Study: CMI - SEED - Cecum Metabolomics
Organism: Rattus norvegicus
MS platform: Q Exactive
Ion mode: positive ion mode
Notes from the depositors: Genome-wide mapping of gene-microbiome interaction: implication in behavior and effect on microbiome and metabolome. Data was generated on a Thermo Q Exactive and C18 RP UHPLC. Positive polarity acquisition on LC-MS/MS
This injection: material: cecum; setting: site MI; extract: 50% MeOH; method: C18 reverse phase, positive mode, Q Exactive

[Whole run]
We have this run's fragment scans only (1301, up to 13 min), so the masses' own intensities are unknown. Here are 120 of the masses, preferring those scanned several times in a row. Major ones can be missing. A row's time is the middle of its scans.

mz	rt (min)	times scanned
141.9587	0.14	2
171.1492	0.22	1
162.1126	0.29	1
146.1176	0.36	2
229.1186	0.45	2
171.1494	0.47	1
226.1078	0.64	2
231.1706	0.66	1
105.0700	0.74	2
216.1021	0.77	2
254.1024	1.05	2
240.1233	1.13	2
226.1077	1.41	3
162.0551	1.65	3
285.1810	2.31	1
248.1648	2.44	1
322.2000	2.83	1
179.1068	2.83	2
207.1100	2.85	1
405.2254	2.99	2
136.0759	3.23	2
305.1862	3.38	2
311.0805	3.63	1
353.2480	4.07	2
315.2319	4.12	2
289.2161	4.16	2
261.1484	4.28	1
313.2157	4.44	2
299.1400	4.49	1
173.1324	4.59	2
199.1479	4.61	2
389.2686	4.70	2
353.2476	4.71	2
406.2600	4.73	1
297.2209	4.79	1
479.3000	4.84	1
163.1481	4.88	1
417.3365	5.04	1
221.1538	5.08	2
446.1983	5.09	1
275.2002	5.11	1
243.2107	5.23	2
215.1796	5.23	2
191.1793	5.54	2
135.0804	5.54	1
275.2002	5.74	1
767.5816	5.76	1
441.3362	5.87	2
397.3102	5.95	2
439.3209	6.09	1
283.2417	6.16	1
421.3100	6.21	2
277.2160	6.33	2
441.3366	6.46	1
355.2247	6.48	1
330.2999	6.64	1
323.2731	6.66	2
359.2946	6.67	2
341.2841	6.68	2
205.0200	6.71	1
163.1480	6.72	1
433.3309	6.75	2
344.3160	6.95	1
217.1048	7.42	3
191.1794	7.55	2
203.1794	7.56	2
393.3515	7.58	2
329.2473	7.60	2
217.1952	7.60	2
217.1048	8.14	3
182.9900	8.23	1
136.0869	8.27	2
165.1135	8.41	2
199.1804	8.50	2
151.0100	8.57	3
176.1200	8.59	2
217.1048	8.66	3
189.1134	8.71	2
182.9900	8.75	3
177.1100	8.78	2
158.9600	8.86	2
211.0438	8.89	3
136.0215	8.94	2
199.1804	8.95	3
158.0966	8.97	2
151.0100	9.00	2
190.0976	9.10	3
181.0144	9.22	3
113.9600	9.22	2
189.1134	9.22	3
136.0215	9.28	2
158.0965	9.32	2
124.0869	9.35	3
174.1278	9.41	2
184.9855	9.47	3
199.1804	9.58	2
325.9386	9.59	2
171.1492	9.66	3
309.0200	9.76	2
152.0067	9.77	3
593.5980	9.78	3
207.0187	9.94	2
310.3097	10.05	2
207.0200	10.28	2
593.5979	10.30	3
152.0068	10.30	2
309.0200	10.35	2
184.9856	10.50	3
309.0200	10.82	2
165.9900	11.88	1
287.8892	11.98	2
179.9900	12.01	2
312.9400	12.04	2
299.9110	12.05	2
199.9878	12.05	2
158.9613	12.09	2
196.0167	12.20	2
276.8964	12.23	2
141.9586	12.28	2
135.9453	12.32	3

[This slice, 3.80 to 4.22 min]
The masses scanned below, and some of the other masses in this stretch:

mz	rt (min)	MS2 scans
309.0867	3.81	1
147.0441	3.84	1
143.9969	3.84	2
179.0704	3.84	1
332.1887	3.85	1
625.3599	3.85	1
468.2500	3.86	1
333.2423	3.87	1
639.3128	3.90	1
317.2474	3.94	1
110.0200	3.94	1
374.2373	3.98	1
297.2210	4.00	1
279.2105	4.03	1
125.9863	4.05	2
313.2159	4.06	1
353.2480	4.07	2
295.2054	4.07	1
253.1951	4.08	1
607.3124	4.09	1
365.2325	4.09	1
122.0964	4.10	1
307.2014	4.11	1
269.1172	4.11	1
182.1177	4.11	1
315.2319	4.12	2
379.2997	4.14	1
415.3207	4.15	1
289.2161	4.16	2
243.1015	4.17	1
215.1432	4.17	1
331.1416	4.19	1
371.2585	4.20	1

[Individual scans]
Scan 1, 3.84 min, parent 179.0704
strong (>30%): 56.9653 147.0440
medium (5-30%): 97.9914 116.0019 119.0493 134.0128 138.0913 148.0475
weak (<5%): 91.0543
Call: Likely Methyl 4-hydroxycinnamate, COC(=O)C=Cc1ccc(O)cc1 (C10H10O3, [M+H]+). Class: Cinnamic acids and derivatives.
Possible structures for C10H10O3 [M+H]+ (probability):
Methyl 4-hydroxycinnamate, COC(=O)C=Cc1ccc(O)cc1 (72%)
none of these (28%)
Assigned peaks:
91.0543 = C7H7+ benzyl/tropylium
119.0493 = C8H7O+ (loss of C2H4O2)
147.0440 = C9H7O2+ coumaroyl acylium

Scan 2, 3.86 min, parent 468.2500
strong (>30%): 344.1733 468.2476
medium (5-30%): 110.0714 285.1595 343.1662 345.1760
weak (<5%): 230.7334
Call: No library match. Formula candidates: C26H34N3O5+ 0.08. By mass alone: 110.0714 C5H8N3+.

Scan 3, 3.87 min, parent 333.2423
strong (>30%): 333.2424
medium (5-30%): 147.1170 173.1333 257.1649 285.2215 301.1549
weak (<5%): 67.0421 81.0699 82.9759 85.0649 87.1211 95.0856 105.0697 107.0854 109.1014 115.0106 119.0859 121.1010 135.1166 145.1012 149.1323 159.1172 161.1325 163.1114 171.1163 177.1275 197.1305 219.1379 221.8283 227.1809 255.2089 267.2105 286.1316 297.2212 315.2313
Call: C21H33O3+; most likely C21H32O3 as [M+H]+. No structure assigned.
Possible structures for C21H32O3 [M+H]+ (probability):
Alfaxalone, CC(=O)C1CCC2C3CCC4CC(O)CCC4(C)C3C(=O)CC12C (48%)
5beta-dihydrodeoxycorticosterone, CC12CCC(=O)CC1CCC1C2CCC2(C)C(C(=O)CO)CCC12 (21%)
CC(=O)C1CCC2C3CC4OCC5(CCC(O)CC45)C3CCC12C (5%)
CC(=O)C1CCC2C3CCC4CCCC(O)C4(C)C3C(=O)CC12C (4%)
CC(=O)C1CCC2C3CCC4CC(O)C5CC4(CO5)C3CCC12C (4%)
none of these (18%)
Assigned peaks:
81.0699 = C6H9+
85.0649 = C5H9O+
95.0856 = C7H11+
105.0697 = C8H9+
107.0854 = C8H11+
109.1014 = C8H13+
119.0859 = C9H11+
121.1010 = C9H13+
135.1166 = C10H15+ (loss of C11H18O3)
145.1012 = C11H13+ (loss of C10H20O3)
147.1170 = C11H15+ (loss of C10H18O3)
149.1323 = C11H17+ (loss of C10H16O3)
159.1172 = C12H15+ (loss of C9H18O3)
161.1325 = C12H17+ (loss of C9H16O3)
163.1114 = C11H15O+ (loss of C10H18O2)
171.1163 = C13H15+ (loss of C8H18O3)
173.1333 = C13H17+ (loss of C8H16O3)
177.1275 = C12H17O+ (loss of C9H16O2)
219.1379 = C14H19O2+ (loss of C7H14O)
267.2105 = C20H27+
285.2215 = C20H29O+ (loss of CH4O2)
297.2212 = C21H29O+ (loss of 2 H2O)
315.2313 = C21H31O2+ (loss of H2O)
333.2424 = C21H33O3+ (precursor)

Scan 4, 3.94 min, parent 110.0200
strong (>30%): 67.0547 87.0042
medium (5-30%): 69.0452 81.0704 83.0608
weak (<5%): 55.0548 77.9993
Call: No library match. Formula: undetermined.

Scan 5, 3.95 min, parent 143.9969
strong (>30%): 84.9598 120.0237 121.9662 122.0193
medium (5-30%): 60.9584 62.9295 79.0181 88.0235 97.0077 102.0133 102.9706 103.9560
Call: Likely inorganic or metal-containing ion. A better scan would help confirm this.

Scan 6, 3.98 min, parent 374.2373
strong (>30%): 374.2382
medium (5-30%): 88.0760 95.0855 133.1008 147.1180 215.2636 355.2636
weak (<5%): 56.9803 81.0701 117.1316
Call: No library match. Formula: undetermined. By mass alone: 133.1008 C10H13+, 95.0855 C7H11+, 88.0760 C4H10NO+, 81.0701 C6H9+.

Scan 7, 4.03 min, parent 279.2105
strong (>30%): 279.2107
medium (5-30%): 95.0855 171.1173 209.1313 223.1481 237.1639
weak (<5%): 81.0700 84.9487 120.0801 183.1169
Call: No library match. Formula candidates: C21H27+ 0.87. If C21H27+: fragment formulas: 237.1639 C18H21+, 223.1481 C17H19+, 183.1169 C14H15+, 171.1173 C13H15+, 95.0855 C7H11+, 81.0700 C6H9+. Losses from the precursor: C3H6 to 237.1639, C4H8 to 223.1481.

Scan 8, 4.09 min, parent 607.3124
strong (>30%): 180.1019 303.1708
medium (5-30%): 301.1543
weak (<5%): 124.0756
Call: C33H43N4O7+; most likely C33H42N4O7 as [M+H]+. No structure assigned.
Assigned peaks:
124.0756 = C7H10NO+
180.1019 = C10H14NO2+
301.1543 = C17H21N2O3+
303.1708 = C17H23N2O3+

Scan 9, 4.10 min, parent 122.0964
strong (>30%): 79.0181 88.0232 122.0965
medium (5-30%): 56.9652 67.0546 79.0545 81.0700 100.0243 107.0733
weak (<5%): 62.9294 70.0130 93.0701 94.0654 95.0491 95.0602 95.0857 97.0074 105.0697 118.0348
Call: C8H12N+; most likely C8H11N as [M+H]+. No structure assigned.

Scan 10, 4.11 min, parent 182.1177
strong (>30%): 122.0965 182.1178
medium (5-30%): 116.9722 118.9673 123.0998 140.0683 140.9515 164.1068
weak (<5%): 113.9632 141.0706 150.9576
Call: C10H16NO2+; most likely C10H15NO2 as [M+H]+. No structure assigned. A better scan would help confirm this.
Assigned peaks:
122.0965 = C8H12N+ (loss of C2H4O2)
164.1068 = C10H14NO+ (loss of H2O)
182.1178 = C10H16NO2+ (precursor)

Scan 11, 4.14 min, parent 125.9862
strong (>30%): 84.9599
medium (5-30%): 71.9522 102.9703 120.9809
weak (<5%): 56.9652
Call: Probably not a sample metabolite as such: calcium adduct ion, CaC3H4NO2+.

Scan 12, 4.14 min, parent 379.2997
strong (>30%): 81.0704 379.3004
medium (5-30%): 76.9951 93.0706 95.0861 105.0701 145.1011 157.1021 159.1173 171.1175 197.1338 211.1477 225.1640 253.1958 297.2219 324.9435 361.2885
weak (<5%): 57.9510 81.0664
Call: Best ion formula, uncertain: C27H39O+.
Assigned peaks:
81.0704 = C6H9+
93.0706 = C7H9+
95.0861 = C7H11+
105.0701 = C8H9+
145.1011 = C11H13+
157.1021 = C12H13+
159.1173 = C12H15+
171.1175 = C13H15+
211.1477 = C16H19+ (loss of C11H20O)
225.1640 = C17H21+ (loss of C10H18O)
253.1958 = C19H25+ (loss of C8H14O)
297.2219 = C21H29O+ (loss of C6H10)
361.2885 = C27H37+ (loss of H2O)
379.3004 = C27H39O+ (precursor)

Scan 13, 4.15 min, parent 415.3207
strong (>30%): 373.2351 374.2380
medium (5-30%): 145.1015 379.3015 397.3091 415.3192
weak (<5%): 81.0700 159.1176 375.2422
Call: The ion is C27H43O3+. A better scan would help confirm this. Much of the strong signal is not assigned to this ion.

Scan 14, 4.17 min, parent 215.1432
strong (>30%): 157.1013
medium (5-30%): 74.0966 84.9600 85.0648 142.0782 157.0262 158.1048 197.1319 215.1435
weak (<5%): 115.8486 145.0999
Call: The ion is C15H19O+.
Assigned peaks:
85.0648 = C5H9O+ (loss of C10H10)
157.1013 = C12H13+ (loss of C3H6O)
197.1319 = C15H17+ (loss of H2O)
215.1435 = C15H19O+ (precursor)

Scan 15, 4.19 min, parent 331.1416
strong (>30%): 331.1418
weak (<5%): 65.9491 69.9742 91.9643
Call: The ion is C19H20N2NaO2+. This ion alone may not settle the call.

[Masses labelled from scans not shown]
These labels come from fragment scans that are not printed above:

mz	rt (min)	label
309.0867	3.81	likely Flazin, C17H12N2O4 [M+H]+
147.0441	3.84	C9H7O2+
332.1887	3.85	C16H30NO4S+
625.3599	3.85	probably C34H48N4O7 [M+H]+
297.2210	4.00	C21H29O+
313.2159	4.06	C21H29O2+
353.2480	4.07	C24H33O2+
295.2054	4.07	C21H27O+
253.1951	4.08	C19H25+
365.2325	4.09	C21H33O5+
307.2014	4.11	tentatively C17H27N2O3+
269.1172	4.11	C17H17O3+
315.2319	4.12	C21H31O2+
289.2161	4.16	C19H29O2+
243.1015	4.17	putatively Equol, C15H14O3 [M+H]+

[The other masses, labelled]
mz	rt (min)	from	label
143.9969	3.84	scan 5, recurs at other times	probably an inorganic or metal-containing ion (perhaps background, or a peak's tail)
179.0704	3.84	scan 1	likely Methyl 4-hydroxycinnamate, C10H10O3 [M+H]+
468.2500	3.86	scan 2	not assigned
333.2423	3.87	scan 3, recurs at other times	probably C21H32O3 [M+H]+ (perhaps background, or a peak's tail)
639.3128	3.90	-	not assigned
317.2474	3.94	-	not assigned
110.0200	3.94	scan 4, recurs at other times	not assigned (perhaps background, or a peak's tail)
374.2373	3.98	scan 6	not assigned
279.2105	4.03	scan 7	not assigned
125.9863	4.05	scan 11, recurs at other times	probably a calcium adduct ion (perhaps background, or a peak's tail)
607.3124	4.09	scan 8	probably C33H42N4O7 [M+H]+
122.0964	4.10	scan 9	probably C8H11N [M+H]+
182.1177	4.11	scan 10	probably C10H15NO2 [M+H]+
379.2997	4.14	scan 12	tentatively C27H39O+
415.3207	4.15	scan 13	probably C27H43O3+ (the spectrum may be mixed)
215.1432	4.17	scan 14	C15H19O+
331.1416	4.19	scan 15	probably C19H20N2NaO2+
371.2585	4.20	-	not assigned